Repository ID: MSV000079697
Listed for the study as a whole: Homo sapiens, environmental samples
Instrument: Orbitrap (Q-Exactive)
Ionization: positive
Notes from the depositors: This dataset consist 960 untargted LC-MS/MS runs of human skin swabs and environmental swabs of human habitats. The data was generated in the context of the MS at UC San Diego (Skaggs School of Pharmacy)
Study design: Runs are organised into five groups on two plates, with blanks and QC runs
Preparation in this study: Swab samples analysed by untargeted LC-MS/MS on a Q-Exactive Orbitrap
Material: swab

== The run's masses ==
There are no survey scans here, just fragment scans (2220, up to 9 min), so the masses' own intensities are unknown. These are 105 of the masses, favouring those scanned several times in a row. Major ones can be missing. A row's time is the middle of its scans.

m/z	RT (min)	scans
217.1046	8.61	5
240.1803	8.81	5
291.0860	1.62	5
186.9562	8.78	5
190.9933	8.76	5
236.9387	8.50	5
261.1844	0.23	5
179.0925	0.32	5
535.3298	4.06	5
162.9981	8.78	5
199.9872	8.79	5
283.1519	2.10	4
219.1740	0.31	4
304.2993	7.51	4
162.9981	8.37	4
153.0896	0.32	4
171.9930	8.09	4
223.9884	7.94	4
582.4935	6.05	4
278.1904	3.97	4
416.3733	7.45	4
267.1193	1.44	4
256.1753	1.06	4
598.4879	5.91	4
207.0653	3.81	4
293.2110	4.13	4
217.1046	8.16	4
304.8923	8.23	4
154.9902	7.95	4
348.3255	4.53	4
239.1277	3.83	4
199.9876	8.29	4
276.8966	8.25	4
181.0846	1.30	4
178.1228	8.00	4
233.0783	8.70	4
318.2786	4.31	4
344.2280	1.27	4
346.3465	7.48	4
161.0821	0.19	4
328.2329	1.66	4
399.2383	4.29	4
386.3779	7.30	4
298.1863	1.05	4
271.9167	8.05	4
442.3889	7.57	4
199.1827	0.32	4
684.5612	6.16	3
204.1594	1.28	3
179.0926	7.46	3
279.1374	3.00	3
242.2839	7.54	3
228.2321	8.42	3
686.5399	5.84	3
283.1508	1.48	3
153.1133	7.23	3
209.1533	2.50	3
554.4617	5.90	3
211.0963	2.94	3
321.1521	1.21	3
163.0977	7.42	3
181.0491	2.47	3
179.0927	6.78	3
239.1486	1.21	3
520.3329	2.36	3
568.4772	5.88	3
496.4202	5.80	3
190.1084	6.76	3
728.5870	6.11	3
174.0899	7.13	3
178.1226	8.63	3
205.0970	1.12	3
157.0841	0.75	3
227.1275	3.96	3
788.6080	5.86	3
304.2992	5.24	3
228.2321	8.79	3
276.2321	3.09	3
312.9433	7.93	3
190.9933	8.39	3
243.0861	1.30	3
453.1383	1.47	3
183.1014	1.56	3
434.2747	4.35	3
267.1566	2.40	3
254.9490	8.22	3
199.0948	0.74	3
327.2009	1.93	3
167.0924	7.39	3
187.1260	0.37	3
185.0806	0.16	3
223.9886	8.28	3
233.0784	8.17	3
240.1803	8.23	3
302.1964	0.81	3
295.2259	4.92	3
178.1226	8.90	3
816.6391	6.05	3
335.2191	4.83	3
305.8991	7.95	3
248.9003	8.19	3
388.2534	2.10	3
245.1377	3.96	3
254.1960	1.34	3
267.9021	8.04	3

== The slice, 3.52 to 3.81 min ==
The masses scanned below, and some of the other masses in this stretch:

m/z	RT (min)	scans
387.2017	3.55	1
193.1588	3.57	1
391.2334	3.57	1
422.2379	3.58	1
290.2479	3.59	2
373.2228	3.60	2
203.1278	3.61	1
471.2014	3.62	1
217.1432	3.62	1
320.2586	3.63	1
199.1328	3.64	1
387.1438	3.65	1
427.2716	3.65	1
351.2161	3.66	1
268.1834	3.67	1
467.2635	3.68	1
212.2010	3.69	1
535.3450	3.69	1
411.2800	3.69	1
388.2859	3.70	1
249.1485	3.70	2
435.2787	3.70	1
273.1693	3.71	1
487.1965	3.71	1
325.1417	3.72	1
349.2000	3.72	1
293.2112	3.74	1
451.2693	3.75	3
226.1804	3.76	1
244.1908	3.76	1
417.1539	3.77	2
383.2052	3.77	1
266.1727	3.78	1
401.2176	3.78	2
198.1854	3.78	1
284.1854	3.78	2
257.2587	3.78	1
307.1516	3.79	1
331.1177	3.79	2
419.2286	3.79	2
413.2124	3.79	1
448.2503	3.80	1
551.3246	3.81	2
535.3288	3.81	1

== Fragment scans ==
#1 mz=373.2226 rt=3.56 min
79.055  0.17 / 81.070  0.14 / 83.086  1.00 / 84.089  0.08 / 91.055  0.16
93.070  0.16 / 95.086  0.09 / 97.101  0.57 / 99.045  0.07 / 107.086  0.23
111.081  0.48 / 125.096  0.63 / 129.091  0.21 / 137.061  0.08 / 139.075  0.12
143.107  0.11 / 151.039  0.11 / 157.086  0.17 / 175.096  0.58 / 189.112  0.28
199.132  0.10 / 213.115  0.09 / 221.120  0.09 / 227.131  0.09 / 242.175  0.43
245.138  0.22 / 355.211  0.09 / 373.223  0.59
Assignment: Tentative composition C19H33O7+. A better scan would help confirm this.
Peaks:
- 79.055 = C6H7+
- 81.070 = C6H9+
- 83.086 = C6H11+
- 91.055 = C7H7+
- 93.070 = C7H9+
- 95.086 = C7H11+
- 97.101 = C7H13+
- 107.086 = C8H11+
- 111.081 = C7H11O+
- 125.096 = C8H13O+
- 129.091 = C7H13O2+
- 139.075 = C8H11O2+
- 143.107 = C8H15O2+
- 151.039 = C8H7O3+
- 157.086 = C8H13O3+
- 175.096 = C8H15O4+
- 189.112 = C9H17O4+
- 199.132 = C11H19O3+
- 245.138 = C12H21O5+
- 355.211 = C19H31O6+ (loss of H2O)
- 373.223 = C19H33O7+ (precursor)

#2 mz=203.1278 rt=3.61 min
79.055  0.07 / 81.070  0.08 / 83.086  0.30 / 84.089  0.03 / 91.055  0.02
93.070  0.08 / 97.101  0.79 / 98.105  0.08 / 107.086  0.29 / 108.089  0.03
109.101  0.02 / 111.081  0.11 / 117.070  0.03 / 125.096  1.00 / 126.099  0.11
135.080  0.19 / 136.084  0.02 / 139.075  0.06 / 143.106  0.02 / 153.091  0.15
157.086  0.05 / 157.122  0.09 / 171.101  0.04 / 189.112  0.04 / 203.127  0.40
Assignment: [M+H]+ of C10H18O4; best candidate, uncertain: COC(=O)CCCCCCCC(=O)O.
Candidates for C10H18O4 [M+H]+, with the chance of each:
- 0.64 COC(=O)CCCCCCCC(=O)O
- 0.09 Sebacic acid, O=C(O)CCCCCCCCC(=O)O
- 0.27 something else
Peaks:
- 79.055 = C6H7+
- 81.070 = C6H9+
- 83.086 = C6H11+
- 93.070 = C7H9+
- 97.101 = C7H13+
- 107.086 = C8H11+
- 111.081 = C7H11O+ (loss of C3H8O3)
- 125.096 = C8H13O+ (loss of C2H6O3)
- 135.080 = C9H11O+
- 139.075 = C8H11O2+
- 153.091 = C9H13O2+
- 157.086 = C8H13O3+ (loss of C2H6O)
- 157.122 = C9H17O2+ (loss of CH2O2)
- 171.101 = C9H15O3+ (loss of CH4O)
- 203.127 = C10H19O4+ (precursor)

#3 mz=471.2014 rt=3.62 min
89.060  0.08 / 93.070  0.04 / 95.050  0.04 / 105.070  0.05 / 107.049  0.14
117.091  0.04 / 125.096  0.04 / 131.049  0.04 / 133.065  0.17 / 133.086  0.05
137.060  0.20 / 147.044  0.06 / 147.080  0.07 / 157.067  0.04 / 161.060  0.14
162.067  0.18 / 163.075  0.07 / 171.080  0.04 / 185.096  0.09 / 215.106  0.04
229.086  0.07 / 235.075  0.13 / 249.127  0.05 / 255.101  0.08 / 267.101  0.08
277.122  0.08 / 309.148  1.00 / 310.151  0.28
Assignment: Tentative composition C26H31O8+.
Peaks:
- 89.060 = C4H9O2+
- 105.070 = C8H9+
- 107.049 = C7H7O+
- 117.091 = C6H13O2+
- 125.096 = C8H13O+
- 131.049 = C9H7O+
- 133.065 = C9H9O+
- 137.060 = C8H9O2+
- 147.044 = C9H7O2+
- 147.080 = C10H11O+
- 161.060 = C10H9O2+
- 162.067 = C10H10O2+•
- 163.075 = C10H11O2+
- 185.096 = C13H13O+
- 229.086 = C14H13O3+
- 235.075 = C16H11O2+
- 249.127 = C18H17O+
- 255.101 = C16H15O3+
- 267.101 = C17H15O3+
- 277.122 = C19H17O2+
- 309.148 = C20H21O3+

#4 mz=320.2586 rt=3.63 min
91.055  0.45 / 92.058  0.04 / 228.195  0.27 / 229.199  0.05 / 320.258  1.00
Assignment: Ion C20H34NO2+, likely [M]+ of C20H34NO2; structure open.
Candidates for C20H34NO2 [M]+, with the chance of each:
- 0.16 C[N+](C)(CCCCCCCCCCC(=O)O)Cc1ccccc1 (in silico)
- 0.03 COC(=O)CCCCCCCCC[N+](C)(C)Cc1ccccc1 (in silico)
- 0.81 something else
Peaks:
- 91.055 = C7H7+
- 228.195 = C13H26NO2+ (loss of C7H8)
- 320.258 = C20H34NO2+ (precursor)

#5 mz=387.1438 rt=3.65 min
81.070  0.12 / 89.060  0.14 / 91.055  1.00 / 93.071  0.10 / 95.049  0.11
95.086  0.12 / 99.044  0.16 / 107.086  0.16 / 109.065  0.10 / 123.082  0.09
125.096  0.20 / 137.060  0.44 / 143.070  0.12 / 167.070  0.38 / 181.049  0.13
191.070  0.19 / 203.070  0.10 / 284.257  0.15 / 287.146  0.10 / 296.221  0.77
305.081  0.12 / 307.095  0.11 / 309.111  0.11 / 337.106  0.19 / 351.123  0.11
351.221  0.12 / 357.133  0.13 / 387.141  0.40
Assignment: Composition C21H23O7+; not identified further. A better scan would help confirm this.
Peaks:
- 81.070 = C6H9+
- 89.060 = C4H9O2+
- 91.055 = C7H7+
- 95.049 = C6H7O+
- 95.086 = C7H11+
- 99.044 = C5H7O2+
- 107.086 = C8H11+
- 109.065 = C7H9O+
- 125.096 = C8H13O+
- 137.060 = C8H9O2+
- 143.070 = C7H11O3+
- 167.070 = C9H11O3+
- 181.049 = C9H9O4+
- 191.070 = C11H11O3+
- 203.070 = C12H11O3+
- 305.081 = C19H13O4+
- 309.111 = C19H17O4+ (loss of C2H6O3)
- 337.106 = C20H17O5+
- 351.123 = C21H19O5+ (loss of 2 H2O)
- 357.133 = C20H21O6+ (loss of CH2O)
- 387.141 = C21H23O7+ (precursor)

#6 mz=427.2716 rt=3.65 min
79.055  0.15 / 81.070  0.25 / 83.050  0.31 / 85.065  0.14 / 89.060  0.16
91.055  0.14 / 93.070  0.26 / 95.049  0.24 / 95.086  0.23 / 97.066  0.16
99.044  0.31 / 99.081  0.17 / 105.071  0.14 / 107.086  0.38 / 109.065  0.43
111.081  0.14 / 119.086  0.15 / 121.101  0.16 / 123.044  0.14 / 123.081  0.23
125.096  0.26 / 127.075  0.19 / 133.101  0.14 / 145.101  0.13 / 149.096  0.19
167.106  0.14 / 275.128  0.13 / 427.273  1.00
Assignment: By mass alone: 149.096 C10H13O+, 145.101 C11H13+, 127.075 C7H11O2+, 125.096 C8H13O+, 123.081 C8H11O+, 123.044 C7H7O2+, 121.101 C9H13+, 119.086 C9H11+, 111.081 C7H11O+, 109.065 C7H9O+, 107.086 C8H11+, 99.081 C6H11O+, 99.044 C5H7O2+, 95.086 C7H11+, 95.049 C6H7O+, 93.070 C7H9+, 91.055 C7H7+, 89.060 C4H9O2+, 85.065 C5H9O+, 83.050 C5H7O+, 81.070 C6H9+, 79.055 C6H7+. Formula: undetermined. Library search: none.

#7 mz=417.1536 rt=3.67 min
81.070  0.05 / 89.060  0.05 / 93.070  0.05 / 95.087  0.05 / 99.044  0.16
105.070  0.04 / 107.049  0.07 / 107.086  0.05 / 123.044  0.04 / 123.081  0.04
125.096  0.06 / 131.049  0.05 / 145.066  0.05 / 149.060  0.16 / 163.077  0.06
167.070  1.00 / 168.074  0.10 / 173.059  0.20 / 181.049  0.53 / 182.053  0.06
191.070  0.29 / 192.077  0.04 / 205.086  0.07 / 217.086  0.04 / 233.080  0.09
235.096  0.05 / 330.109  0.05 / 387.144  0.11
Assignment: [M+H-H2O]+ of C22H26O9; best candidate, uncertain: Ciwujiatone, COc1cc(C(=O)C2COC(c3cc(OC)c(O)c(OC)c3)C2CO)cc(OC)c1O. Class: Furanoid lignans.
Candidates for C22H26O9 [M+H-H2O]+, with the chance of each:
- 0.55 Ciwujiatone, COc1cc(C(=O)C2COC(c3cc(OC)c(O)c(OC)c3)C2CO)cc(OC)c1O
- 0.03 COc1cc(C2OCC3C2COC3(O)c2cc(OC)c(O)c(OC)c2)cc(OC)c1O (in silico)
- 0.42 something else
Peaks:
- 81.070 = C6H9+
- 89.060 = C4H9O2+
- 93.070 = C7H9+
- 99.044 = C5H7O2+
- 107.049 = C7H7O+
- 107.086 = C8H11+
- 123.044 = C7H7O2+
- 125.096 = C8H13O+
- 131.049 = C9H7O+
- 149.060 = C9H9O2+
- 167.070 = C9H11O3+
- 173.059 = C11H9O2+
- 181.049 = C9H9O4+
- 191.070 = C11H11O3+
- 205.086 = C12H13O3+
- 217.086 = C13H13O3+
- 233.080 = C13H13O4+
- 235.096 = C13H15O4+
- 387.144 = C21H23O7+ (loss of CH2O)

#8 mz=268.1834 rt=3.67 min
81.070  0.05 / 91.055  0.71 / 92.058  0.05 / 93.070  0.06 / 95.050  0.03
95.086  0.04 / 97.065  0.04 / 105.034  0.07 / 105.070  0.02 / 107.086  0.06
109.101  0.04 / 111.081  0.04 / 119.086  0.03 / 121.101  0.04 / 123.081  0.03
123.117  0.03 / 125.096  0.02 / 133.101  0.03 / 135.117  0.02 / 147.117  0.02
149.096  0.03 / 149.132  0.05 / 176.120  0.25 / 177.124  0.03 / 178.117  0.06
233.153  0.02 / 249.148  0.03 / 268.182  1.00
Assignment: By mass alone: 149.132 C11H17+, 121.101 C9H13+, 109.101 C8H13+, 107.086 C8H11+, 95.086 C7H11+, 93.070 C7H9+, 91.055 C7H7+, 81.070 C6H9+. Formula: undetermined. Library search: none.

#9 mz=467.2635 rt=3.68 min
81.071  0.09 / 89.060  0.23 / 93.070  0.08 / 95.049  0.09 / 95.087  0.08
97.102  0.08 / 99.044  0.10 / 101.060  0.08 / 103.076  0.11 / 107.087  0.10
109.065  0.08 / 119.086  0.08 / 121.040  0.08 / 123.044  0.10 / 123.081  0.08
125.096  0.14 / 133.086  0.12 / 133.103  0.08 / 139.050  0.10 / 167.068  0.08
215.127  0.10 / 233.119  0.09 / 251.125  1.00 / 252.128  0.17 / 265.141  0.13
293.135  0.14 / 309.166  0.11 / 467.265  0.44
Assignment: Tentative composition C25H39O8+. A better scan would help confirm this.

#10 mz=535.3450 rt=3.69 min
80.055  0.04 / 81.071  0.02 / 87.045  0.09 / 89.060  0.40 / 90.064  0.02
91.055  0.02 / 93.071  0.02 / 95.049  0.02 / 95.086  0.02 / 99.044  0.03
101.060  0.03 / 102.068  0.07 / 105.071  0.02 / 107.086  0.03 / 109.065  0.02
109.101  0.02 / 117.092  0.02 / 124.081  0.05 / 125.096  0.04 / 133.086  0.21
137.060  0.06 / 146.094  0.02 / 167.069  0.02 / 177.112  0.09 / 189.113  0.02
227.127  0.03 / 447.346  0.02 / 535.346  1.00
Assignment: By mass alone: 125.096 C8H13O+, 109.065 C7H9O+, 107.086 C8H11+, 101.060 C5H9O2+, 99.044 C5H7O2+, 95.086 C7H11+, 95.049 C6H7O+, 89.060 C4H9O2+, 87.045 C4H7O2+. Formula: undetermined. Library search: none.

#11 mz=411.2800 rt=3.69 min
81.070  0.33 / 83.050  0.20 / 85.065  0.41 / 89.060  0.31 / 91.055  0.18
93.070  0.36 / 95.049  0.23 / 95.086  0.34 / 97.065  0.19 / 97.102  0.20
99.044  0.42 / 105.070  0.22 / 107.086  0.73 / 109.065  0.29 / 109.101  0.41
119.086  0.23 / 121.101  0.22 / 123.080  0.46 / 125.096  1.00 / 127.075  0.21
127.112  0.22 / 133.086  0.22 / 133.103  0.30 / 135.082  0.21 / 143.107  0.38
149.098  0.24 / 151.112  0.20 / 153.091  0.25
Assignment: By mass alone: 151.112 C10H15O+, 143.107 C8H15O2+, 127.112 C8H15O+, 125.096 C8H13O+, 123.080 C8H11O+, 121.101 C9H13+, 119.086 C9H11+, 109.101 C8H13+, 109.065 C7H9O+, 107.086 C8H11+, 105.070 C8H9+, 99.044 C5H7O2+, 97.102 C7H13+, 97.065 C6H9O+, 95.086 C7H11+, 95.049 C6H7O+, 93.070 C7H9+, 91.055 C7H7+, 89.060 C4H9O2+, 85.065 C5H9O+, 83.050 C5H7O+, 81.070 C6H9+. Formula: undetermined. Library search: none.

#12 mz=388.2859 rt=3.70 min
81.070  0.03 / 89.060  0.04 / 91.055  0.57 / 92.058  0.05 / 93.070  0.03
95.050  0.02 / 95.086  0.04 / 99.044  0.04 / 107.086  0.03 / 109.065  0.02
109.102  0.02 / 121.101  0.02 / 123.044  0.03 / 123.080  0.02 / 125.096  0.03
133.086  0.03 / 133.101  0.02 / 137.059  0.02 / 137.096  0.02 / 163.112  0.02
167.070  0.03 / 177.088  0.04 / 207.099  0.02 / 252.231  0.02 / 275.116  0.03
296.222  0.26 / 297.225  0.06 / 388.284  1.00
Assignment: By mass alone: 123.044 C7H7O2+, 107.086 C8H11+, 99.044 C5H7O2+, 95.086 C7H11+, 93.070 C7H9+, 91.055 C7H7+, 89.060 C4H9O2+, 81.070 C6H9+. Candidate ion formulas, none certain: C21H42NO3S+ 0.23. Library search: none.

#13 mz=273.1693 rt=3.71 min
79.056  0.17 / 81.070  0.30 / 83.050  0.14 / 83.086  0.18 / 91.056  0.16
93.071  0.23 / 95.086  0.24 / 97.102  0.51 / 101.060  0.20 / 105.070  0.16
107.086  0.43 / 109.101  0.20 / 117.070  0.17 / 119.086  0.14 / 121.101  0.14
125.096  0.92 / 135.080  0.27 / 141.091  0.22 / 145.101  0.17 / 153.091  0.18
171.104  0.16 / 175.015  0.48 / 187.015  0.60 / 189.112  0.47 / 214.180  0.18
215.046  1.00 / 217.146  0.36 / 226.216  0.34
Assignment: Tentative composition C14H25O5+. A better scan would help confirm this.

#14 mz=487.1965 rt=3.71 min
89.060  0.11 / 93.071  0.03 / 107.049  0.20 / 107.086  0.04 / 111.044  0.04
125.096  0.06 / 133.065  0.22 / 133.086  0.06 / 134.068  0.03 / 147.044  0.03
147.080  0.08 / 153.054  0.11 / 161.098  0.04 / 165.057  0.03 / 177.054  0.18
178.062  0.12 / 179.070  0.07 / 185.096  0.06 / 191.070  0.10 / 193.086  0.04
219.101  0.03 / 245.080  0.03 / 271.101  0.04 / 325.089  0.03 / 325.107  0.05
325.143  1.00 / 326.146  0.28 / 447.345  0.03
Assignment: Tentative composition C26H31O9+. A better scan would help confirm this.
Peaks:
- 89.060 = C4H9O2+
- 107.049 = C7H7O+
- 125.096 = C8H13O+
- 133.065 = C9H9O+
- 147.080 = C10H11O+
- 153.054 = C8H9O3+
- 177.054 = C10H9O3+
- 178.062 = C10H10O3+•
- 179.070 = C10H11O3+
- 185.096 = C13H13O+
- 191.070 = C11H11O3+
- 325.107 = C19H17O5+
- 325.143 = C20H21O4+

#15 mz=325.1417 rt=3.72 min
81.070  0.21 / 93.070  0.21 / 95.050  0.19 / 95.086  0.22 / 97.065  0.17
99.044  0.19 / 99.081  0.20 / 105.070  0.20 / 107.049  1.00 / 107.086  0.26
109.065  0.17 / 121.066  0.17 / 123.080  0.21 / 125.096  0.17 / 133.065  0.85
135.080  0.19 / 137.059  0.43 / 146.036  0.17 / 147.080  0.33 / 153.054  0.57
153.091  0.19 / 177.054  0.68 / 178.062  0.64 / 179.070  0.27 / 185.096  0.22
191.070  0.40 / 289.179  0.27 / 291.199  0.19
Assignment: By mass alone: 135.080 C9H11O+, 125.096 C8H13O+, 123.080 C8H11O+, 109.065 C7H9O+, 107.086 C8H11+, 107.049 C7H7O+, 105.070 C8H9+, 99.081 C6H11O+, 99.044 C5H7O2+, 97.065 C6H9O+, 95.086 C7H11+, 95.050 C6H7O+, 93.070 C7H9+, 81.070 C6H9+. Candidate ion formulas, none certain: C20H21O4+ 0.35. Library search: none.

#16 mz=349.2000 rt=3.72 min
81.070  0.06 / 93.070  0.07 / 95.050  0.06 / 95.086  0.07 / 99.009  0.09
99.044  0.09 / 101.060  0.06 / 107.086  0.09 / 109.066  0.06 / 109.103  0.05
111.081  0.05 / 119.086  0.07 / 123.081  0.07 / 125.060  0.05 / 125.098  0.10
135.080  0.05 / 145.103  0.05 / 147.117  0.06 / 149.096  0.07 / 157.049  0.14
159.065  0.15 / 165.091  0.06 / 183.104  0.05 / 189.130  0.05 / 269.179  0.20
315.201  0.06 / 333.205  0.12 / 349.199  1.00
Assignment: By mass alone: 149.096 C10H13O+, 147.117 C11H15+, 125.060 C7H9O2+, 123.081 C8H11O+, 119.086 C9H11+, 111.081 C7H11O+, 107.086 C8H11+, 101.060 C5H9O2+, 99.044 C5H7O2+, 95.086 C7H11+, 95.050 C6H7O+, 93.070 C7H9+, 81.070 C6H9+. Formula: undetermined. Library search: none.

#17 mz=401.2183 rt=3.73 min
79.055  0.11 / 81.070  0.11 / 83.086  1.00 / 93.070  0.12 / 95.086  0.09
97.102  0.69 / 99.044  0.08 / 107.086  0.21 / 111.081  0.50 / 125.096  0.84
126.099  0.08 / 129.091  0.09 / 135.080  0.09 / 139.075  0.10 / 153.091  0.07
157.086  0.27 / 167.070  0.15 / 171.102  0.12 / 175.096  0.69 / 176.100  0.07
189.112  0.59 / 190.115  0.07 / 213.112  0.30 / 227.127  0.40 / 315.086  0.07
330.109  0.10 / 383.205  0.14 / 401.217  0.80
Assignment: Ion C20H33O8+, likely [M+H]+ of C20H32O8; structure open. A better scan would help confirm this.
Candidates for C20H32O8 [M+H]+, with the chance of each:
- 0.36 (AA-BD)2 cylic, O=C1CCCCC(=O)OCCCCOC(=O)CCCCC(=O)OCCCCO1
- 0.64 something else
Peaks:
- 79.055 = C6H7+
- 81.070 = C6H9+
- 83.086 = C6H11+
- 93.070 = C7H9+
- 95.086 = C7H11+
- 97.102 = C7H13+
- 99.044 = C5H7O2+
- 107.086 = C8H11+
- 111.081 = C7H11O+
- 125.096 = C8H13O+
- 129.091 = C7H13O2+
- 135.080 = C9H11O+
- 139.075 = C8H11O2+
- 153.091 = C9H13O2+
- 157.086 = C8H13O3+
- 167.070 = C9H11O3+
- 171.102 = C9H15O3+
- 175.096 = C8H15O4+
- 189.112 = C9H17O4+
- 213.112 = C11H17O4+
- 227.127 = C12H19O4+
- 383.205 = C20H31O7+ (loss of H2O)
- 401.217 = C20H33O8+ (precursor)

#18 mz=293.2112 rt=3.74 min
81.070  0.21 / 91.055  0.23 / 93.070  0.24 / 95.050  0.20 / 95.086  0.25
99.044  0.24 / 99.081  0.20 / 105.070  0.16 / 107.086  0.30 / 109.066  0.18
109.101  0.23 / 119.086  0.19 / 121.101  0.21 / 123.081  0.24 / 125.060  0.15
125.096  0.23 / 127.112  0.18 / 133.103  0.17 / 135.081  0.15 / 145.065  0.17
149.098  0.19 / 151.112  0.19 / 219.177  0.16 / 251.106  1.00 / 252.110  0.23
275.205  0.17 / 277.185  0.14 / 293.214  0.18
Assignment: Ion C18H29O3+, likely [M+H]+ of C18H28O3; structure open.
Peaks:
- 81.070 = C6H9+
- 91.055 = C7H7+
- 93.070 = C7H9+
- 95.050 = C6H7O+
- 95.086 = C7H11+
- 99.044 = C5H7O2+
- 99.081 = C6H11O+
- 105.070 = C8H9+
- 107.086 = C8H11+
- 109.101 = C8H13+
- 119.086 = C9H11+
- 121.101 = C9H13+
- 123.081 = C8H11O+
- 125.060 = C7H9O2+
- 125.096 = C8H13O+
- 127.112 = C8H15O+
- 135.081 = C9H11O+
- 145.065 = C10H9O+
- 151.112 = C10H15O+
- 293.214 = C18H29O3+ (precursor)

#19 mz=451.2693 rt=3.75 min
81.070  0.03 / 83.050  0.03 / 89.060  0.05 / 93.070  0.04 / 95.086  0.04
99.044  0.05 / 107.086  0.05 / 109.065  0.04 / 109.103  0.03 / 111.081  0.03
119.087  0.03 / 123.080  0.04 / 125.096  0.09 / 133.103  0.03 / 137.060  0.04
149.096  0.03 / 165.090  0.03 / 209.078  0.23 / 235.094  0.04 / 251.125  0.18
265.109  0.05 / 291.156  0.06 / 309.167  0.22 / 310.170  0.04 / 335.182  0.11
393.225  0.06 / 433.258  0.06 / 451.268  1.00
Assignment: Mass differences fit H2O to 433.258. By mass alone: 149.096 C10H13O+, 125.096 C8H13O+, 123.080 C8H11O+, 111.081 C7H11O+, 109.065 C7H9O+, 107.086 C8H11+, 99.044 C5H7O2+, 95.086 C7H11+, 93.070 C7H9+, 89.060 C4H9O2+, 83.050 C5H7O+, 81.070 C6H9+. Formula: undetermined. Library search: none.

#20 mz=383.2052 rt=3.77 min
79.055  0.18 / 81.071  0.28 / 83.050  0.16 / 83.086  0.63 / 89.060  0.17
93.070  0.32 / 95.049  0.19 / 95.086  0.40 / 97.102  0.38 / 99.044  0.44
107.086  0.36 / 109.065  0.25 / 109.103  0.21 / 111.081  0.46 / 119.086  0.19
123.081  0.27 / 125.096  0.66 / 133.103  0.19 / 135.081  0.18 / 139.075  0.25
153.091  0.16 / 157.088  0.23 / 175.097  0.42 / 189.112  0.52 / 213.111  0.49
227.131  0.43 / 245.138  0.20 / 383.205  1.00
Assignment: Tentative composition C20H31O7+. Another ion of the same compound would help confirm this.
Peaks:
- 81.071 = C6H9+
- 83.050 = C5H7O+
- 83.086 = C6H11+
- 89.060 = C4H9O2+
- 93.070 = C7H9+
- 95.049 = C6H7O+
- 95.086 = C7H11+
- 97.102 = C7H13+
- 99.044 = C5H7O2+
- 107.086 = C8H11+
- 109.065 = C7H9O+
- 111.081 = C7H11O+
- 119.086 = C9H11+
- 123.081 = C8H11O+
- 125.096 = C8H13O+
- 135.081 = C9H11O+
- 139.075 = C8H11O2+
- 153.091 = C9H13O2+
- 175.097 = C8H15O4+
- 189.112 = C9H17O4+
- 213.111 = C11H17O4+
- 245.138 = C12H21O5+
- 383.205 = C20H31O7+ (precursor)

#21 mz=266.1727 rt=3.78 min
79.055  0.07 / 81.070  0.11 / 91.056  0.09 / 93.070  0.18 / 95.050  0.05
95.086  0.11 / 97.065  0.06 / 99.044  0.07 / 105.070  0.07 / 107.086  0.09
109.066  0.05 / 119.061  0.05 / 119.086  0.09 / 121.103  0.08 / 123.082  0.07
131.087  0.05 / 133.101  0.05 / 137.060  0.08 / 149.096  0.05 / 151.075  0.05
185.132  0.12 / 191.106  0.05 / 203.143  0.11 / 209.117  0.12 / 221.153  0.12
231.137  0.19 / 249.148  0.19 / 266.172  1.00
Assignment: Composition C13H25NNaO3+; not identified further. Another ion of the same compound would help confirm this.

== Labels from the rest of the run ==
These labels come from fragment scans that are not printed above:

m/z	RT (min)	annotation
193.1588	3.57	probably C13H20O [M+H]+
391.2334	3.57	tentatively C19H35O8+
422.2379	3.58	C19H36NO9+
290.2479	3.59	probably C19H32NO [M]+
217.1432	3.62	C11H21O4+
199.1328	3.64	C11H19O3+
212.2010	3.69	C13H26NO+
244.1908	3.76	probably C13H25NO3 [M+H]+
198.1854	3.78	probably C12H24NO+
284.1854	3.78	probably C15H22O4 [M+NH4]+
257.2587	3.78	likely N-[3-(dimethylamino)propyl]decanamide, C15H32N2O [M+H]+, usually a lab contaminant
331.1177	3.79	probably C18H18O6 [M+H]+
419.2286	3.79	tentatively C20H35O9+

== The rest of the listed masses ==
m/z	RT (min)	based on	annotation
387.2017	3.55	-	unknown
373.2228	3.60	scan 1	tentatively C19H33O7+
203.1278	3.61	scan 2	tentatively COC(=O)CCCCCCCC(=O)O, C10H18O4 [M+H]+
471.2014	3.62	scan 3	tentatively C26H31O8+
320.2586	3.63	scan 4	probably C20H34NO2 [M]+
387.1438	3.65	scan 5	probably C21H23O7+
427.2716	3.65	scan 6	unknown
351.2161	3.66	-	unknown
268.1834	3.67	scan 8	unknown
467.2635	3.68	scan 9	tentatively C25H39O8+
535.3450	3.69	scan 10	unknown
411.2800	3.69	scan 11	unknown
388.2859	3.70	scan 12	unknown
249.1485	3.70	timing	probably [M+H-H2O]+ of the molecule that gives 284.1854 (C15H22O4)
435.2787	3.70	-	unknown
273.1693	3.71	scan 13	tentatively C14H25O5+
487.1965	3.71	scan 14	tentatively C26H31O9+
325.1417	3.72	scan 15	unknown
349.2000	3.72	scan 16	unknown
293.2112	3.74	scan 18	probably C18H28O3 [M+H]+
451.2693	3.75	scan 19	unknown
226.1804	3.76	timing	probably [M+H-H2O]+ of the molecule that gives 244.1908 (C13H25NO3)
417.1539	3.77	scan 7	tentatively Ciwujiatone, C22H26O9 [M+H-H2O]+
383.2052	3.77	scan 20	tentatively C20H31O7+
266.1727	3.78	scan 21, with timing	probably [M+Na]+ of the molecule that gives 244.1908 (C13H25NO3)
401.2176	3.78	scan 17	probably C20H32O8 [M+H]+
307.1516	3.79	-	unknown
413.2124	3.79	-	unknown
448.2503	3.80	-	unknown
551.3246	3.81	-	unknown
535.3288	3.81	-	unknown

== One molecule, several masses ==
- At 3.76 min, 3 masses probably come from one molecule, C13H25NO3: 244.1908 [M+H]+, 266.1727 [M+Na]+ and 226.1804 [M+H-H2O]+.
- At 3.78 min, 2 masses probably come from one molecule, C15H22O4: 284.1854 [M+NH4]+ and 249.1485 [M+H-H2O]+.